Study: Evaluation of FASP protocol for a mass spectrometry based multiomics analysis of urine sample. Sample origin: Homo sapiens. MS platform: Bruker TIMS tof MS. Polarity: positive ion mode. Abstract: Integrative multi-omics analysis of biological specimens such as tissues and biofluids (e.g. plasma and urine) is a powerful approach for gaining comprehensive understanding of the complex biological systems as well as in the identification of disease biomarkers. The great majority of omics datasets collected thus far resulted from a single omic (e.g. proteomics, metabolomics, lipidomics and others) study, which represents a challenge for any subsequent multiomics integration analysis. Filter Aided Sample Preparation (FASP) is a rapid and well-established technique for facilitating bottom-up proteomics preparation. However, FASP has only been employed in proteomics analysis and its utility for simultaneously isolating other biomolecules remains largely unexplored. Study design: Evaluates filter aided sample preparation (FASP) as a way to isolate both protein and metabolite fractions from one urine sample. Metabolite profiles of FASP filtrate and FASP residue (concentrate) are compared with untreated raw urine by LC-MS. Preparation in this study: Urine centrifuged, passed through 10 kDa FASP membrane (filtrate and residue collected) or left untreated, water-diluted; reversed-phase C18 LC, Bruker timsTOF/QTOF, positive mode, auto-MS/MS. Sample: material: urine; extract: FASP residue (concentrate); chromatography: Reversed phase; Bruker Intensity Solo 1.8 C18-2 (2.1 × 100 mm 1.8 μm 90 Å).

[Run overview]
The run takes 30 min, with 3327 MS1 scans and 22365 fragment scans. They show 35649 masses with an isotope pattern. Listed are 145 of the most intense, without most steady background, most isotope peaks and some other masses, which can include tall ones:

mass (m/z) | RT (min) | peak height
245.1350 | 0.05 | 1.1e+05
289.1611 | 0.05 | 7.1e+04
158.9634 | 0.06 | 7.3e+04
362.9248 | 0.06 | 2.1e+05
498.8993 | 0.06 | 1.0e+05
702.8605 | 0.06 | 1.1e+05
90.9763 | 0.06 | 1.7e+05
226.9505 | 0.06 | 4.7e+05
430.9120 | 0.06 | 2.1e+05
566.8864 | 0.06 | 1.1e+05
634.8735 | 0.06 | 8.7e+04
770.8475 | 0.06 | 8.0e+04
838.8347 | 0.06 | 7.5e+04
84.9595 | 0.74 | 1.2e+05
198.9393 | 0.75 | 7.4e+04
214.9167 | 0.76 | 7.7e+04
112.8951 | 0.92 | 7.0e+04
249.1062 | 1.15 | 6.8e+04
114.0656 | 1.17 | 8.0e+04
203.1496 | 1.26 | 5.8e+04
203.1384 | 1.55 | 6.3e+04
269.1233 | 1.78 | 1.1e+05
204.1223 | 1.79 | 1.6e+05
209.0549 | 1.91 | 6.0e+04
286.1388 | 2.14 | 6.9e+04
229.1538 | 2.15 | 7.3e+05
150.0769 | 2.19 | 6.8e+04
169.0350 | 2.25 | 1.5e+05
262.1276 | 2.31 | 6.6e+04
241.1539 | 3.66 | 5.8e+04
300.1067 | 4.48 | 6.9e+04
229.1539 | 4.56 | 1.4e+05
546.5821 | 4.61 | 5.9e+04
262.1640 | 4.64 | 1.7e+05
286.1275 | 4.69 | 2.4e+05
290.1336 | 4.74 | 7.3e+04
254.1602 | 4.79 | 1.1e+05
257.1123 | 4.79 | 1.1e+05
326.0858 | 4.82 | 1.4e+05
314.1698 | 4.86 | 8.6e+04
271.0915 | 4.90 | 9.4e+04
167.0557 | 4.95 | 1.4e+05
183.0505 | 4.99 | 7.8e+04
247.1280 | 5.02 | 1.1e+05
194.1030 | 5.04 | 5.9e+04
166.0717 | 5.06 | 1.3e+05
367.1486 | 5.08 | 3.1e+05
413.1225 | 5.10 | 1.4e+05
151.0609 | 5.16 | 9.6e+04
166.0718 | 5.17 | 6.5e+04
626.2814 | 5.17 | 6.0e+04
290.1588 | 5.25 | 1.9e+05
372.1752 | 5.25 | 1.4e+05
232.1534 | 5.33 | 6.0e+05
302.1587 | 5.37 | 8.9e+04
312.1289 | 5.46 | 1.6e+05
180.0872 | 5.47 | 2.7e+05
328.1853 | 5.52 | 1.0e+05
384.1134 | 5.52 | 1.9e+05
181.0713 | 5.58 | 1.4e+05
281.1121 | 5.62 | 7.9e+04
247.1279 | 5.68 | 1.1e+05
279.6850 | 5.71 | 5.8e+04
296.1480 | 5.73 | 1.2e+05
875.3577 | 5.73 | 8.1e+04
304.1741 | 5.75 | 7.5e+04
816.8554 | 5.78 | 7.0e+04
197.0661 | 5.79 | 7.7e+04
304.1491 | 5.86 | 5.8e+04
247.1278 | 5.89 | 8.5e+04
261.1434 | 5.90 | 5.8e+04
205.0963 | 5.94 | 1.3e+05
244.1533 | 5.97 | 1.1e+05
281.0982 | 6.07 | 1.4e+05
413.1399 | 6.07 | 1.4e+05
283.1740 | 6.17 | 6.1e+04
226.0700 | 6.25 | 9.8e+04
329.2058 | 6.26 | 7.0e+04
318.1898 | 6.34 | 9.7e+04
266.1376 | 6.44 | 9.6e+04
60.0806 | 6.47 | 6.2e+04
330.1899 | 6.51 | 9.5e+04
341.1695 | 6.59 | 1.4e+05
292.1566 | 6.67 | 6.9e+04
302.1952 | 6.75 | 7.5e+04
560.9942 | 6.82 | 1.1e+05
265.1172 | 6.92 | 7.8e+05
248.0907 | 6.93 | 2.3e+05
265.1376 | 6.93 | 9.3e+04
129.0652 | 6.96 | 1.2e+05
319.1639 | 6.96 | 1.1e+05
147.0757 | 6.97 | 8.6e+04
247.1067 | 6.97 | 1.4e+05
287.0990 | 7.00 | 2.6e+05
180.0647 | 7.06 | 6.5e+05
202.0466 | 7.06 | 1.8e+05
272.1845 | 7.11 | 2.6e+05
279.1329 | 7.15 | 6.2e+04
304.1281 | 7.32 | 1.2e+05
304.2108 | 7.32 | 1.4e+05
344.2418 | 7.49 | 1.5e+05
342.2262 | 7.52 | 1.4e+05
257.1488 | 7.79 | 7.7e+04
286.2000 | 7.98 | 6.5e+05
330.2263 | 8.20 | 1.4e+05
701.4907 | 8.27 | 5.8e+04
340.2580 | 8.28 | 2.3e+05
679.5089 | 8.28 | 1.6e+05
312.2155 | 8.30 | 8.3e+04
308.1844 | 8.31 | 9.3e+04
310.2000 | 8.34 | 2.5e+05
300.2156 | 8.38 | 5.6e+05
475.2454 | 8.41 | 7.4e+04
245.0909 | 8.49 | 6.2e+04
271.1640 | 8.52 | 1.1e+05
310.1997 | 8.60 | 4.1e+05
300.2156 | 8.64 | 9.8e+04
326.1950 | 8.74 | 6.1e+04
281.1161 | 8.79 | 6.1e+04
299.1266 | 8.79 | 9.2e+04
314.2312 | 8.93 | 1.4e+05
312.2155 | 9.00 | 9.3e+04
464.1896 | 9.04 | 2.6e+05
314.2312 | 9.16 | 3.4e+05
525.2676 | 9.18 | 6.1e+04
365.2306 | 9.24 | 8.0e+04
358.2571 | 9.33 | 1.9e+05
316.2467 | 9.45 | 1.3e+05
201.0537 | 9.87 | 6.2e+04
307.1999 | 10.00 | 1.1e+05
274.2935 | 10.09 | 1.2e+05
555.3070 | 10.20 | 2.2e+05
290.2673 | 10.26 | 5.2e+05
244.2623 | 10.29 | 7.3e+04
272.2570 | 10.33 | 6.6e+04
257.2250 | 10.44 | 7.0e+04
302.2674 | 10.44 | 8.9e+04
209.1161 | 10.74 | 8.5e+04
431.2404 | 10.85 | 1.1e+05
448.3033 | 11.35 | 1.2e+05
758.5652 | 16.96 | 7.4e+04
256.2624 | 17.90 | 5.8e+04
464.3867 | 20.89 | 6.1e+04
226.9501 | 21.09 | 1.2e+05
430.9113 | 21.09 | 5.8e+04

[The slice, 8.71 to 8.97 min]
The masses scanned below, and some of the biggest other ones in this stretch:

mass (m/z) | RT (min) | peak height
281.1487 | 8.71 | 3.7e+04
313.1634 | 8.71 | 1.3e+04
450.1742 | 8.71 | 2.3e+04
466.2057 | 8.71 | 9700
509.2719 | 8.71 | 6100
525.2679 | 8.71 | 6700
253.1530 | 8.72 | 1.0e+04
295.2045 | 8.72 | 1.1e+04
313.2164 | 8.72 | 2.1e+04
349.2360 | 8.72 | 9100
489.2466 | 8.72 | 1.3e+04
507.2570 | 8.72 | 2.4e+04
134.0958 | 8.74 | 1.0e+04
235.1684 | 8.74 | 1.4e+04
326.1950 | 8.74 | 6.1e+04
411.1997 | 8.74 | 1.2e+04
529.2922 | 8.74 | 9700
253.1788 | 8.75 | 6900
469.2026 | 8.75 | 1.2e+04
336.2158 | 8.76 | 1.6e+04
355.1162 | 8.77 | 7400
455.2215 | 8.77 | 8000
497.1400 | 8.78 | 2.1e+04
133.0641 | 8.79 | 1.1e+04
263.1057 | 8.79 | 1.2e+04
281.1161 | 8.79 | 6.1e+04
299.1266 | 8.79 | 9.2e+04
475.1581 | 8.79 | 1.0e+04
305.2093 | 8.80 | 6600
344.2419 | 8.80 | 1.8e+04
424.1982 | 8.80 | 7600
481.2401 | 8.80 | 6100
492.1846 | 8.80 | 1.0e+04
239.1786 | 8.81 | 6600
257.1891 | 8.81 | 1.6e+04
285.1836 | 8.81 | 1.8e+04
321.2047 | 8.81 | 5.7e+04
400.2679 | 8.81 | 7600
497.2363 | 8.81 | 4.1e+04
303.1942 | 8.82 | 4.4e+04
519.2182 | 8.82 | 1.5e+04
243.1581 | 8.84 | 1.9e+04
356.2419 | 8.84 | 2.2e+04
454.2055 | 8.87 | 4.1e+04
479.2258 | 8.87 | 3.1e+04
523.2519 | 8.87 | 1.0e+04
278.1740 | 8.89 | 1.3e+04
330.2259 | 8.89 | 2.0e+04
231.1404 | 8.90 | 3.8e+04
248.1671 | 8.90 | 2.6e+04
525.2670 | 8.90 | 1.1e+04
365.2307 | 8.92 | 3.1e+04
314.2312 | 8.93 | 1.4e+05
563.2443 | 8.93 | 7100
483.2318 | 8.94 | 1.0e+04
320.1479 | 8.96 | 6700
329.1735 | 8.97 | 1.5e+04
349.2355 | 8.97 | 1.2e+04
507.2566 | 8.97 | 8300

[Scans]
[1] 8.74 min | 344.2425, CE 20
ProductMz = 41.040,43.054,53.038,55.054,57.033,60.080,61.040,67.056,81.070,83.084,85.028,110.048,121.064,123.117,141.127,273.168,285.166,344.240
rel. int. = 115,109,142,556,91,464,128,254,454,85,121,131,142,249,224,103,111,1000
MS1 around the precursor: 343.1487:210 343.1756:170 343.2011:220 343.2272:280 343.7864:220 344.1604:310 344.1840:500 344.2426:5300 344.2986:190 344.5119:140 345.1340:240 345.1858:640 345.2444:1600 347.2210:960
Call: Ion formula probably C18H34NO5+. This scan alone may not settle the call. Estimated probability 0.80.
Peak formulas, by exact mass:
344.240 precursor
273.168 C14H25O5+
141.127 C9H17O+
123.117 C9H15+
121.064 C8H9O+
85.028 C4H5O2+
81.070 C6H9+
60.080 C3H10N+
57.033 C3H5O+
55.054 C4H7+
53.038 C4H5+
43.054 C3H7+

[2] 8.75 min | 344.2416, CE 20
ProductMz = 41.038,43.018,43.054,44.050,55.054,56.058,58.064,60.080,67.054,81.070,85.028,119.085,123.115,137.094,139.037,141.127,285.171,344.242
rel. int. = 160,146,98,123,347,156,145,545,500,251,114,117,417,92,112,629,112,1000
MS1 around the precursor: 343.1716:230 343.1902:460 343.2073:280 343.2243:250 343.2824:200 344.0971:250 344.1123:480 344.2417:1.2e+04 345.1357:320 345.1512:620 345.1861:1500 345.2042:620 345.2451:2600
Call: Ion formula probably C18H34NO5+. Estimated probability 0.58.
Peak formulas, by exact mass:
344.242 precursor
141.127 C9H17O+
123.115 C9H15+
119.085 C9H11+
85.028 C4H5O2+
81.070 C6H9+
67.054 C5H7+
60.080 C3H10N+
58.064 C3H8N+
55.054 C4H7+
44.050 C2H6N+
43.054 C3H7+
43.018 C2H3O+
41.038 C3H5+

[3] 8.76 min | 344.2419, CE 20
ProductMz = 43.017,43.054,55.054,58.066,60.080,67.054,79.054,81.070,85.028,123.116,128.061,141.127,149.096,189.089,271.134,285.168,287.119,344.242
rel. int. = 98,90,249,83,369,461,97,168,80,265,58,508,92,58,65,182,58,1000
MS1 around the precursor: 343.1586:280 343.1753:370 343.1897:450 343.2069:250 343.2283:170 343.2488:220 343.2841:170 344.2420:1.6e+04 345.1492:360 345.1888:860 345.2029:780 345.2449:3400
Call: Ion formula probably C18H34NO5+. Estimated probability 0.79.
Peak formulas, by exact mass:
344.242 precursor
285.168 C15H25O5+
149.096 C10H13O+
141.127 C9H17O+
128.061 C10H8+•
123.116 C9H15+
85.028 C4H5O2+
81.070 C6H9+
79.054 C6H7+
67.054 C5H7+
60.080 C3H10N+
55.054 C4H7+
43.054 C3H7+
43.017 C2H3O+

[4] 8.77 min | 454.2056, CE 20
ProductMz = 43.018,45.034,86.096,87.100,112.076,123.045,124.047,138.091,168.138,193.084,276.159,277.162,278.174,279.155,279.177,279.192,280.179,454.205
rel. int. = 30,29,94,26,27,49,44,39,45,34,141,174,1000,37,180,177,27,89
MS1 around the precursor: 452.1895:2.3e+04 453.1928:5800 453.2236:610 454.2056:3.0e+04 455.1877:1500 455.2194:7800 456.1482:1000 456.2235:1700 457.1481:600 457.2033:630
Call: C22H32NO9+; most likely C22H31NO9 as [M+H]+. No structure assigned. Estimated probability 0.95.
Peak formulas, by exact mass:
454.205 precursor
278.174 C16H24NO3+
276.159 C16H22NO3+
168.138 C10H18NO+
86.096 C5H12N+
Candidates for C22H31NO9 [M+H]+, with the chance of each:
O=C(O)C1OC(Oc2cc(CCCCC(=O)N3CCCCC3)ccc2O)C(O)C(O)C1O (in silico) 0.10
O=C(O)C1OC(Oc2ccc(CCCCC(=O)N3CCCCC3)cc2O)C(O)C(O)C1O (in silico) 0.07
other 0.83

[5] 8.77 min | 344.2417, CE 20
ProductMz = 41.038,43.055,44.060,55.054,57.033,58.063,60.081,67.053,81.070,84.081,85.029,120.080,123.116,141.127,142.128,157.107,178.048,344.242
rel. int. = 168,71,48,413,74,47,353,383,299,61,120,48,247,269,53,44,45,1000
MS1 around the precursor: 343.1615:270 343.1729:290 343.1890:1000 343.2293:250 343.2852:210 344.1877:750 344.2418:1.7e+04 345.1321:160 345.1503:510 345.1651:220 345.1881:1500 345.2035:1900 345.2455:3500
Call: Ion formula probably C18H34NO5+. This scan alone may not settle the call. Estimated probability 0.78.
Peak formulas, by exact mass:
344.242 precursor
141.127 C9H17O+
123.116 C9H15+
120.080 C8H10N+
85.029 C4H5O2+
84.081 C5H10N+
81.070 C6H9+
67.053 C5H7+
60.081 C3H10N+
57.033 C3H5O+
55.054 C4H7+
43.055 C3H7+
41.038 C3H5+

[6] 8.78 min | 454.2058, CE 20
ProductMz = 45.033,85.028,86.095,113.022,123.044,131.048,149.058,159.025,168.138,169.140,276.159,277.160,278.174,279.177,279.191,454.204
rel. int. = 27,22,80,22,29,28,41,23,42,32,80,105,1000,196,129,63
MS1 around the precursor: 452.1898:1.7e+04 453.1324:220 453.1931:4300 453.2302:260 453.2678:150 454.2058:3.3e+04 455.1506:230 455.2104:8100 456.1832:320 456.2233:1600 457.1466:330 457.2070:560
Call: C22H32NO9+; most likely C22H31NO9 as [M+H]+. No structure assigned. Estimated probability 0.95. Likely class: Organooxygen compounds.
Peak formulas, by exact mass:
454.204 precursor
278.174 C16H24NO3+
276.159 C16H22NO3+
168.138 C10H18NO+
Candidates for C22H31NO9 [M+H]+, with the chance of each:
O=C(O)C1OC(Oc2cc(CCCCC(=O)N3CCCCC3)ccc2O)C(O)C(O)C1O (in silico) 0.10
O=C(O)C1OC(Oc2ccc(CCCCC(=O)N3CCCCC3)cc2O)C(O)C(O)C1O (in silico) 0.07
other 0.83

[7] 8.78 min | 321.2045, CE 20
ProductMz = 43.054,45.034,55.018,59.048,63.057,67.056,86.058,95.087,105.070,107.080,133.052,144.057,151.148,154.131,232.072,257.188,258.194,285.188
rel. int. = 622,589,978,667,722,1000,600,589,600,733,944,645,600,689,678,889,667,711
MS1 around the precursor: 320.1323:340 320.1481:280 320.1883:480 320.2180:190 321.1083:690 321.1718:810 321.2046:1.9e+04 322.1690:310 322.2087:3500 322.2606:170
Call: Ion formula probably C19H29O4+.

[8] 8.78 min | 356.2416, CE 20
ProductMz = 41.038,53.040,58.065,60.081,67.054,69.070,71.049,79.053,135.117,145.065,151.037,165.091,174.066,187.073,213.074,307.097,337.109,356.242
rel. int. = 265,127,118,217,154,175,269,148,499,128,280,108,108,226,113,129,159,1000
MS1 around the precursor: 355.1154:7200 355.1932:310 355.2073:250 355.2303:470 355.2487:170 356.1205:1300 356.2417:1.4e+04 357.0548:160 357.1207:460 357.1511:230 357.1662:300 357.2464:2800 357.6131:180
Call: Ion formula probably C19H34NO5+. Estimated probability 0.85.
Peak formulas, by exact mass:
356.242 precursor
213.074 C10H13O5+
174.066 C11H10O2+•
165.091 C10H13O2+
151.037 C8H7O3+
135.117 C10H15+
79.053 C6H7+
71.049 C4H7O+
69.070 C5H9+
67.054 C5H7+
60.081 C3H10N+
58.065 C3H8N+
41.038 C3H5+

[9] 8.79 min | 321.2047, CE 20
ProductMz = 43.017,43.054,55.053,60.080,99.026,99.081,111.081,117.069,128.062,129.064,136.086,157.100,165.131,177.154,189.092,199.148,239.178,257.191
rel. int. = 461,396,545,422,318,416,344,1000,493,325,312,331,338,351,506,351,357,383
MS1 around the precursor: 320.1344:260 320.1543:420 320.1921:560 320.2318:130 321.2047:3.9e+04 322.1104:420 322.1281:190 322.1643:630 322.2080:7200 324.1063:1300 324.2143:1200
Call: Ion formula probably C19H29O4+.

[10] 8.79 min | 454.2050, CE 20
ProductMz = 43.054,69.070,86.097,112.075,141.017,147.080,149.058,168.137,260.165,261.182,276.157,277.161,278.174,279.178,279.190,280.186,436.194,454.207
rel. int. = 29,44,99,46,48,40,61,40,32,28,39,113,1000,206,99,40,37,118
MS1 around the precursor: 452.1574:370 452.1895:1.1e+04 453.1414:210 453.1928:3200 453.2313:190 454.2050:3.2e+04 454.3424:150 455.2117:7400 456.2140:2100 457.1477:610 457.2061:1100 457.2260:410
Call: C22H32NO9+; most likely C22H31NO9 as [M+H]+. No structure assigned. Estimated probability 0.94. Likely class: Organooxygen compounds.
Peak formulas, by exact mass:
454.207 precursor
278.174 C16H24NO3+
141.017 C6H5O4+
112.075 C6H10NO+
69.070 C5H9+
Candidates for C22H31NO9 [M+H]+, with the chance of each:
O=C(O)C1OC(Oc2cc(CCCCC(=O)N3CCCCC3)ccc2O)C(O)C(O)C1O (in silico) 0.10
O=C(O)C1OC(Oc2ccc(CCCCC(=O)N3CCCCC3)cc2O)C(O)C(O)C1O (in silico) 0.07
other 0.83

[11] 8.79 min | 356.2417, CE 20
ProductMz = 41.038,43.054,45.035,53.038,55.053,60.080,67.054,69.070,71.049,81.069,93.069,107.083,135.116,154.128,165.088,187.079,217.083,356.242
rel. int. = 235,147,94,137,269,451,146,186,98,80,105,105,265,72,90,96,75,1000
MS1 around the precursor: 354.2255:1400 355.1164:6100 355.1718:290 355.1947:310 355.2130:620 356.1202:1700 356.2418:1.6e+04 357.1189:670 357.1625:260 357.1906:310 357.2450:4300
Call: Ion formula probably C19H34NO5+. Estimated probability 0.85.
Peak formulas, by exact mass:
356.242 precursor
135.116 C10H15+
93.069 C7H9+
81.069 C6H9+
71.049 C4H7O+
69.070 C5H9+
67.054 C5H7+
60.080 C3H10N+
55.053 C4H7+
53.038 C4H5+
43.054 C3H7+
41.038 C3H5+

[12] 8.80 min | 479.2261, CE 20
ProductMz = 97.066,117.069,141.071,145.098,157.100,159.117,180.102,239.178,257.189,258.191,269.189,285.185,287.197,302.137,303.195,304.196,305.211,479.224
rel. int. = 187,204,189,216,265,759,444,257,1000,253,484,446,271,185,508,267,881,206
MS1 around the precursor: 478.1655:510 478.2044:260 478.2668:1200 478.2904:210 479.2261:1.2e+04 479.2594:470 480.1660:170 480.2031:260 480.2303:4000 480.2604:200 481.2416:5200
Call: Ion formula probably C25H35O9+. Estimated probability 0.57.
Peak formulas, by exact mass:
479.224 precursor
305.211 C19H29O3+
303.195 C19H27O3+
285.185 C19H25O2+
269.189 C19H25O+
257.189 C18H25O+
239.178 C18H23+
159.117 C12H15+
157.100 C12H13+
117.069 C9H9+
Candidates for C25H34O9 [M+H]+, with the chance of each:
4-Hadg, CC12CCC3C(CCC4=C(OC5OC(C(=O)O)C(O)C(O)C5O)C(=O)CCC43C)C1CCC2=O 0.20
other 0.80

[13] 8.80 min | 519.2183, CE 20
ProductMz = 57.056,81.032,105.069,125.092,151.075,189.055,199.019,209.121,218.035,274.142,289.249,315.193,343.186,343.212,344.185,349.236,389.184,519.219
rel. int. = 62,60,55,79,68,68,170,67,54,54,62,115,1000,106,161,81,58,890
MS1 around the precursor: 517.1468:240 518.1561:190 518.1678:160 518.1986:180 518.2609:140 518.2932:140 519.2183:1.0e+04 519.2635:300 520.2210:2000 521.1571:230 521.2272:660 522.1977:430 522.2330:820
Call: Ion formula probably C25H36NaO10+. Estimated probability 0.57.
Peak formulas, by exact mass:
519.219 precursor
349.236 C21H33O4+
343.186 C19H28NaO4+
151.075 C9H11O2+
125.092 C6H14NaO+
105.069 C8H9+
81.032 C5H5O+

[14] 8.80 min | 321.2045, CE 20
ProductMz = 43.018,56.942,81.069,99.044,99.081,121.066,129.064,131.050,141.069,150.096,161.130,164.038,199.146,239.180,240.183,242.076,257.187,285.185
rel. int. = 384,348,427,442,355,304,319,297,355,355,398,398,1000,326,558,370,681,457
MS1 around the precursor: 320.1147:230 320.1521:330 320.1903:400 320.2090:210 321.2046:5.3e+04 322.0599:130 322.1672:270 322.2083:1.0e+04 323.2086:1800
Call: Ion formula probably C19H29O4+. Much of the strong signal is not assigned to this ion.

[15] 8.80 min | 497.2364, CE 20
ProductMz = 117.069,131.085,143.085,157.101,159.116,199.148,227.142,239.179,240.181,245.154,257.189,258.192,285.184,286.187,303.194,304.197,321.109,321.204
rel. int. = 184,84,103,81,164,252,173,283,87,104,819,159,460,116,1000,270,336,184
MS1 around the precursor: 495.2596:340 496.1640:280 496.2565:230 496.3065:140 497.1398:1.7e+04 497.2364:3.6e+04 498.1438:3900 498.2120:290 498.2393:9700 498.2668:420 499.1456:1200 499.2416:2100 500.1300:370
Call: C25H37O10+; most likely C25H36O10 as [M+H]+. No structure assigned. Estimated probability 0.86.
Peak formulas, by exact mass:
321.204 C19H29O4+
303.194 C19H27O3+
285.184 C19H25O2+
257.189 C18H25O+
245.154 C16H21O2+
239.179 C18H23+
227.142 C16H19O+
199.148 C15H19+
159.116 C12H15+
157.101 C12H13+
143.085 C11H11+
131.085 C10H11+
117.069 C9H9+

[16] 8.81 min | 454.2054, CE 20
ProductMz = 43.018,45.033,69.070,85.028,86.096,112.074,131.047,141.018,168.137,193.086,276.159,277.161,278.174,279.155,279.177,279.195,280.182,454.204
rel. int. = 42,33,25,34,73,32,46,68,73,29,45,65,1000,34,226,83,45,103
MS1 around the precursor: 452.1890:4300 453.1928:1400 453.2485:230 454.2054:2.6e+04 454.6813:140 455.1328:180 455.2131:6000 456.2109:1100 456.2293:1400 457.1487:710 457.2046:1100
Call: C22H32NO9+; most likely C22H31NO9 as [M+H]+. No structure assigned. Estimated probability 0.94. Likely class: Organooxygen compounds.
Peak formulas, by exact mass:
454.204 precursor
279.195 C17H27O3+
278.174 C16H24NO3+
276.159 C16H22NO3+
168.137 C10H18NO+
141.018 C6H5O4+
86.096 C5H12N+
43.018 C2H3O+
Candidates for C22H31NO9 [M+H]+, with the chance of each:
O=C(O)C1OC(Oc2cc(CCCCC(=O)N3CCCCC3)ccc2O)C(O)C(O)C1O (in silico) 0.10
O=C(O)C1OC(Oc2ccc(CCCCC(=O)N3CCCCC3)cc2O)C(O)C(O)C1O (in silico) 0.07
other 0.83

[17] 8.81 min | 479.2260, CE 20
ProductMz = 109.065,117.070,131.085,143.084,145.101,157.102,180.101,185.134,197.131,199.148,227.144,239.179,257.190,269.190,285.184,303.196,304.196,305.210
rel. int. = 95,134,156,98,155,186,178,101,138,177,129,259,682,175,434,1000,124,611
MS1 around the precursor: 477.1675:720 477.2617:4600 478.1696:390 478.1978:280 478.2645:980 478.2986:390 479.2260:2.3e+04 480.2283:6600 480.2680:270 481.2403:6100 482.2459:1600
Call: C25H35O9+; most likely C25H34O9 as [M+H]+. No structure assigned. Estimated probability 0.71.
Peak formulas, by exact mass:
305.210 C19H29O3+
285.184 C19H25O2+
269.190 C19H25O+
257.190 C18H25O+
239.179 C18H23+
199.148 C15H19+
197.131 C15H17+
145.101 C11H13+
143.084 C11H11+
131.085 C10H11+
117.070 C9H9+
109.065 C7H9O+

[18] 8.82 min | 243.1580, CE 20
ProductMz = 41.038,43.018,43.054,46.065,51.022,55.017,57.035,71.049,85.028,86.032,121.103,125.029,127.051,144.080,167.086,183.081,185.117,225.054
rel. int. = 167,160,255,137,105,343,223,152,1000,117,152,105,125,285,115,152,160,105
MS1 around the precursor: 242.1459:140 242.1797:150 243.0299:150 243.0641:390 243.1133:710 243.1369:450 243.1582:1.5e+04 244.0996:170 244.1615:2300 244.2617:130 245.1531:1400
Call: Ion formula probably C13H23O4+. Estimated probability 0.57.
Peak formulas, by exact mass:
185.117 C10H17O3+
85.028 C4H5O2+
71.049 C4H7O+
55.017 C3H3O+
51.022 C4H3+
43.054 C3H7+
43.018 C2H3O+
41.038 C3H5+

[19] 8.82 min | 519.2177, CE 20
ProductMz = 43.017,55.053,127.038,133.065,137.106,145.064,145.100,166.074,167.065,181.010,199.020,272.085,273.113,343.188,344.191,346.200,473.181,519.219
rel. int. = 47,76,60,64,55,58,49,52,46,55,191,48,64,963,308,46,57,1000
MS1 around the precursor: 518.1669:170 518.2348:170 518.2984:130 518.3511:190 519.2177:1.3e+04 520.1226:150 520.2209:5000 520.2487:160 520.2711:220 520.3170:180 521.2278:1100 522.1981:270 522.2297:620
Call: Elutes with scan 15, and the two masses fit one molecule, C25H36O10, as [M+H]+ there and [M+Na]+ here. So this ion is probably C25H36NaO10+.
Peak formulas, by exact mass:
519.219 precursor
343.188 C19H28NaO4+
199.020 C6H8NaO6+
181.010 C6H6NaO5+
145.100 C11H13+
145.064 C10H9O+
133.065 C9H9O+
127.038 C6H7O3+
55.053 C4H7+
43.017 C2H3O+

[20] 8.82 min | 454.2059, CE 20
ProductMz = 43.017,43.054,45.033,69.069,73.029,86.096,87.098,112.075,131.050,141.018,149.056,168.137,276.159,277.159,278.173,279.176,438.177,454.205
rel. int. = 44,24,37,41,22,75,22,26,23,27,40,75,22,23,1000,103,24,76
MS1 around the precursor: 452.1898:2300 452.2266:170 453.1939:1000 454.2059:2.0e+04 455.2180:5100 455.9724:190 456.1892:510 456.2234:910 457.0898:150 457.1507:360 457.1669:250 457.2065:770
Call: C22H32NO9+; most likely C22H31NO9 as [M+H]+. No structure assigned. Estimated probability 0.91. Likely class: Organooxygen compounds.
Peak formulas, by exact mass:
454.205 precursor
278.173 C16H24NO3+
168.137 C10H18NO+
86.096 C5H12N+
69.069 C5H9+
43.017 C2H3O+
Candidates for C22H31NO9 [M+H]+, with the chance of each:
O=C(O)C1OC(Oc2cc(CCCCC(=O)N3CCCCC3)ccc2O)C(O)C(O)C1O (in silico) 0.08
O=C(O)C1OC(Oc2ccc(CCCCC(=O)N3CCCCC3)cc2O)C(O)C(O)C1O (in silico) 0.08
other 0.84

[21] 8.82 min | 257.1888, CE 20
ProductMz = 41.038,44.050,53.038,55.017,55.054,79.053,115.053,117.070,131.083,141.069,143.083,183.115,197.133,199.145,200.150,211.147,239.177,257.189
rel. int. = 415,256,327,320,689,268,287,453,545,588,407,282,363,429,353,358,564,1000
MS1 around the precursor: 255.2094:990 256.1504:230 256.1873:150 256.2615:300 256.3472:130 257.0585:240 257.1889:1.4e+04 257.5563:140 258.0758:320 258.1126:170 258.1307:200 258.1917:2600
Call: Elutes with scan 7, whose fragments include this mass, so it may be a piece broken off in the ion source. Without that clue: The ion is C18H25O+.

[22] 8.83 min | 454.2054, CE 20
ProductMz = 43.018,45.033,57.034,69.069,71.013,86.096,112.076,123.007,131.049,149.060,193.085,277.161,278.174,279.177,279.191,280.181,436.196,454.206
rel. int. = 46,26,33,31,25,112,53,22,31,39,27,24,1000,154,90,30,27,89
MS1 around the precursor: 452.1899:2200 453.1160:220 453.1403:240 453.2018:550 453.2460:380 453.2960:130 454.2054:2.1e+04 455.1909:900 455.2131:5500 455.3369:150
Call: C22H32NO9+; most likely C22H31NO9 as [M+H]+. No structure assigned. Estimated probability 0.94. Likely class: Organooxygen compounds.
Peak formulas, by exact mass:
454.206 precursor
278.174 C16H24NO3+
112.076 C6H10NO+
86.096 C5H12N+
43.018 C2H3O+
Candidates for C22H31NO9 [M+H]+, with the chance of each:
O=C(O)C1OC(Oc2cc(CCCCC(=O)N3CCCCC3)ccc2O)C(O)C(O)C1O (in silico) 0.10
O=C(O)C1OC(Oc2ccc(CCCCC(=O)N3CCCCC3)cc2O)C(O)C(O)C1O (in silico) 0.07
other 0.83

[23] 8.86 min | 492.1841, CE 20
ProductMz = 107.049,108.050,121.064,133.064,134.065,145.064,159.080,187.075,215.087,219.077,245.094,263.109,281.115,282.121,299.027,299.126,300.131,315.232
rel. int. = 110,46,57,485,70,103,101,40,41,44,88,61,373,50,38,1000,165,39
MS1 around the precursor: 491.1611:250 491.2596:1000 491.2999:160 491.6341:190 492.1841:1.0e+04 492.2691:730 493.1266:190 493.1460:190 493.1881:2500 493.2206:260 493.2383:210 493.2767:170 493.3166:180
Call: Tentatively Enterolactone 3''-glucuronide, O=C1OCC(Cc2cccc(OC3OC(C(=O)O)C(O)C(O)C3O)c2)C1Cc1cccc(O)c1 or a related isomer (C24H26O10, [M+NH4]+). Estimated probability 0.51. Likely class: Lignan glycosides.
Peak formulas, by exact mass:
299.126 C18H19O4+
281.115 C18H17O3+
187.075 C12H11O2+
159.080 C11H11O+
145.064 C10H9O+
133.064 C9H9O+
121.064 C8H9O+
107.049 C7H7O+
Candidates for C24H26O10 [M+NH4]+, with the chance of each:
Enterolactone 3''-glucuronide, O=C1OCC(Cc2cccc(OC3OC(C(=O)O)C(O)C(O)C3O)c2)C1Cc1cccc(O)c1 0.26
Enterolactone 3'-glucuronide, O=C1OCC(Cc2cccc(O)c2)C1Cc1cccc(OC2OC(C(=O)O)C(O)C(O)C2O)c1 0.24
other 0.50

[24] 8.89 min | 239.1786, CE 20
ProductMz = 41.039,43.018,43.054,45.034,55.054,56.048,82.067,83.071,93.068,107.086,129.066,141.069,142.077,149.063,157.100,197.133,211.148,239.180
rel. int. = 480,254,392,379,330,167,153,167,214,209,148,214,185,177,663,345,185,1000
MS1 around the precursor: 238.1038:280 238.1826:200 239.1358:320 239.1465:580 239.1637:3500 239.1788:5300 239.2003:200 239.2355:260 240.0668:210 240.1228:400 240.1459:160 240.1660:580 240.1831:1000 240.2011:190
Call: Comes out with scan 9, whose fragments include this mass, so it may be a piece broken off in the ion source. From this scan alone: Precursor loses C3H6 to 197.133. Small ions: 157.100 C12H13+, 141.069 C11H9+, 107.086 C8H11+, 55.054 C4H7+, 43.054 C3H7+, 41.039 C3H5+. The spectrum may be mixed.

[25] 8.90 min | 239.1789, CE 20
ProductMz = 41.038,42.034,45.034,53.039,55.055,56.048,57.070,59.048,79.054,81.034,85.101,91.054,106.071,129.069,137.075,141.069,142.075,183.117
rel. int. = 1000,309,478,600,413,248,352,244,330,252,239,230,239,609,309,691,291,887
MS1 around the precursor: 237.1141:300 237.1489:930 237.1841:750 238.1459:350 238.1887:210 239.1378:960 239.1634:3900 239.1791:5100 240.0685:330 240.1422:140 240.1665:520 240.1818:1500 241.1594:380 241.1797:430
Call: Comes out with scan 9, which has this ion among its fragments, so it may be a piece broken off in the ion source. Going by this scan only: Ion formula probably C18H23+. This ion alone may not settle the call. Estimated probability 0.73. The spectrum may be mixed.
Peak formulas, by exact mass:
183.117 C14H15+
141.069 C11H9+
129.069 C10H9+
91.054 C7H7+
85.101 C6H13+
79.054 C6H7+
57.070 C4H9+
55.055 C4H7+
53.039 C4H5+
41.038 C3H5+

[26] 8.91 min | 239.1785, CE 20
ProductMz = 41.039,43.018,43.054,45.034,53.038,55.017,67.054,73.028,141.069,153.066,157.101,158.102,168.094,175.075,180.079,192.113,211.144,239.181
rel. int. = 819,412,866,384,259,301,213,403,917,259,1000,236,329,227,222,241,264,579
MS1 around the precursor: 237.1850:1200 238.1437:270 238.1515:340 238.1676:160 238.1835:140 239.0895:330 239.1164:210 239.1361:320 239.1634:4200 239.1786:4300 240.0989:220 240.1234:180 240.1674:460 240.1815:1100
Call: Comes out with scan 9, which has this ion among its fragments, so it may be a piece broken off in the ion source. From this scan alone: Tentative formulas, best first: C18H23+ 0.74. Assuming C18H23+: peaks explained: 157.101 C12H13+, 141.069 C11H9+, 67.054 C5H7+, 53.038 C4H5+, 43.054 C3H7+, 41.039 C3H5+. The spectrum may be mixed.

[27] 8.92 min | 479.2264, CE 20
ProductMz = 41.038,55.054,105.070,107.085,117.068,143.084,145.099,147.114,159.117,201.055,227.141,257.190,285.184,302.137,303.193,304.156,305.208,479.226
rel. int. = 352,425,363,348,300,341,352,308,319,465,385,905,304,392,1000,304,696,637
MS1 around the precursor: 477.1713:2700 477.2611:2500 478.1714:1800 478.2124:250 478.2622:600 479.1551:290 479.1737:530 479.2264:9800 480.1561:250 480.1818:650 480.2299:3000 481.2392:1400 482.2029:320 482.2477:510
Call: Ion formula probably C25H35O9+. This scan alone may not settle the call.

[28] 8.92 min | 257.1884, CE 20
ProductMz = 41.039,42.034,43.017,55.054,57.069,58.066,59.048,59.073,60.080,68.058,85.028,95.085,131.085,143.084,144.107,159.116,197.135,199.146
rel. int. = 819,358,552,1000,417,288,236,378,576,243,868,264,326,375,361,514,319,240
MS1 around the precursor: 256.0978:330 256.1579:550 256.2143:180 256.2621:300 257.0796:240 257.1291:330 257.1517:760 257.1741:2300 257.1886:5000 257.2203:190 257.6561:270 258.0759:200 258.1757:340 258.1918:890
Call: Comes out with scan 7, which has this ion among its fragments, so it may be a piece broken off in the ion source. Without that clue: Ion formula probably C18H25O+. Much of the strong signal is not assigned to this ion.

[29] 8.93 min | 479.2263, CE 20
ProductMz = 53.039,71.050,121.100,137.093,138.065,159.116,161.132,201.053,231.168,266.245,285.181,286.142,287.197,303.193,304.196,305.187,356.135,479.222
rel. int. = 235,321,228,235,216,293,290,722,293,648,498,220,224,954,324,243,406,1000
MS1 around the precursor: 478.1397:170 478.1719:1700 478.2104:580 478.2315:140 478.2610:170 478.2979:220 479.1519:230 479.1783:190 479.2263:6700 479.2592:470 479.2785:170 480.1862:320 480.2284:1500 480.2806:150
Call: Small ions: 161.132 C12H17+, 159.116 C12H15+.

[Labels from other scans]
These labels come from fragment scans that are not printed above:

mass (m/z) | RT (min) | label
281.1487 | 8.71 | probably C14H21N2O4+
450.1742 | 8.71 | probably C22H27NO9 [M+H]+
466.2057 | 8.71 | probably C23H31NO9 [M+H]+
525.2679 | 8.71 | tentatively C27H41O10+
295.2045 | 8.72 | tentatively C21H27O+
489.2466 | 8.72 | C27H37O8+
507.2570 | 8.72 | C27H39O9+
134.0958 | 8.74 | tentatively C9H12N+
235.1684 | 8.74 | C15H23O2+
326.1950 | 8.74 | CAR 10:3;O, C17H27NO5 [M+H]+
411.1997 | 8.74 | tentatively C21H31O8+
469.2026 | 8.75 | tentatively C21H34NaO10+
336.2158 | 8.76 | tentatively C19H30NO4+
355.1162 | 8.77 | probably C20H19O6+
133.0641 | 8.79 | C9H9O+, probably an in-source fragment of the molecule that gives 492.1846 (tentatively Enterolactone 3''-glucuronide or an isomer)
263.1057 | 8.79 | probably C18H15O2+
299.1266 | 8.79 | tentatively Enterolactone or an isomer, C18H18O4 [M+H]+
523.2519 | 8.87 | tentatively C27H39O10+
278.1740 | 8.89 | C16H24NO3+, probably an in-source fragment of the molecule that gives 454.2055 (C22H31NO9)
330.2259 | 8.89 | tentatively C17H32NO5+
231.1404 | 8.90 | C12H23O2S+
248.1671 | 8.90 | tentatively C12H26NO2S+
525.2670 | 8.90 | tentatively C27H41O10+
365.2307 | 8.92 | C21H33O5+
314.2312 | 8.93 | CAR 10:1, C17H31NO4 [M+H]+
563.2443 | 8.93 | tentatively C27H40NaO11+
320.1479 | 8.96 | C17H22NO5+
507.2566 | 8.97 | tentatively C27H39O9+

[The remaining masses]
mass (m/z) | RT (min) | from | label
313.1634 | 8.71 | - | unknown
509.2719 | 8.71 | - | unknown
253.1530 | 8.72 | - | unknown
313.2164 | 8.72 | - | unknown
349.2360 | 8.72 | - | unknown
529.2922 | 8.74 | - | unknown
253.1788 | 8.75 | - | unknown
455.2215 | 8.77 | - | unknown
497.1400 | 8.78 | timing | probably [M+Na]+ of the molecule that gives 492.1846 (tentatively Enterolactone 3''-glucuronide or an isomer)
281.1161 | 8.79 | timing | probably [M+H-H2O]+ of the molecule that gives 299.1266 (tentatively Enterolactone or an isomer)
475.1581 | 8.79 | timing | probably [M+H]+ of the molecule that gives 492.1846 (tentatively Enterolactone 3''-glucuronide or an isomer)
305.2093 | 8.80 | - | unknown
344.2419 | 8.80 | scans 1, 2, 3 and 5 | tentatively C18H34NO5+
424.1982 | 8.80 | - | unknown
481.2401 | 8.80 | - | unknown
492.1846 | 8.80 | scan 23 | tentatively Enterolactone 3''-glucuronide or an isomer, C24H26O10 [M+NH4]+
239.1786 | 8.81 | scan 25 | tentatively C18H23+ (the spectrum may be mixed)
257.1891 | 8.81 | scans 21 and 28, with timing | C18H25O+, probably an in-source fragment of the molecule that gives 321.2047 (tentatively C19H29O4+)
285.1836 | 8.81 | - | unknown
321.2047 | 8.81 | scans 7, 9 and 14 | tentatively C19H29O4+
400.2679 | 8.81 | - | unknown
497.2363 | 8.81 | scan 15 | probably C25H36O10 [M+H]+
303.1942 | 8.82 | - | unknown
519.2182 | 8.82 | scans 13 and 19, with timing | probably [M+Na]+ of the molecule that gives 497.2363 (C25H36O10)
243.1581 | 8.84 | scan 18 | tentatively C13H23O4+
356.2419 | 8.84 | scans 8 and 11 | tentatively C19H34NO5+
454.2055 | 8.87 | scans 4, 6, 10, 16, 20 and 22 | probably C22H31NO9 [M+H]+
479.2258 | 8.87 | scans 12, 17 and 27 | probably C25H34O9 [M+H]+
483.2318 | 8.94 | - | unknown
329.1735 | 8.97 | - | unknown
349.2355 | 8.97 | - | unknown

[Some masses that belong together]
- At 8.79 min, 2 masses probably come from one molecule, tentatively Enterolactone or an isomer (C18H18O4): 299.1266 [M+H]+ and 281.1161 [M+H-H2O]+.
- At 8.80 min, 4 masses probably come from one molecule, tentatively Enterolactone 3''-glucuronide or an isomer (C24H26O10): 492.1846 [M+NH4]+, 475.1581 [M+H]+, 497.1400 [M+Na]+ and 133.0641 fragment.
- At 8.81 min, 2 masses probably come from one molecule, C25H36O10: 497.2363 [M+H]+ and 519.2182 [M+Na]+.
- At 8.87 min, 2 masses probably come from one molecule, C22H31NO9: 454.2055 [M+H]+ and 278.1740 fragment.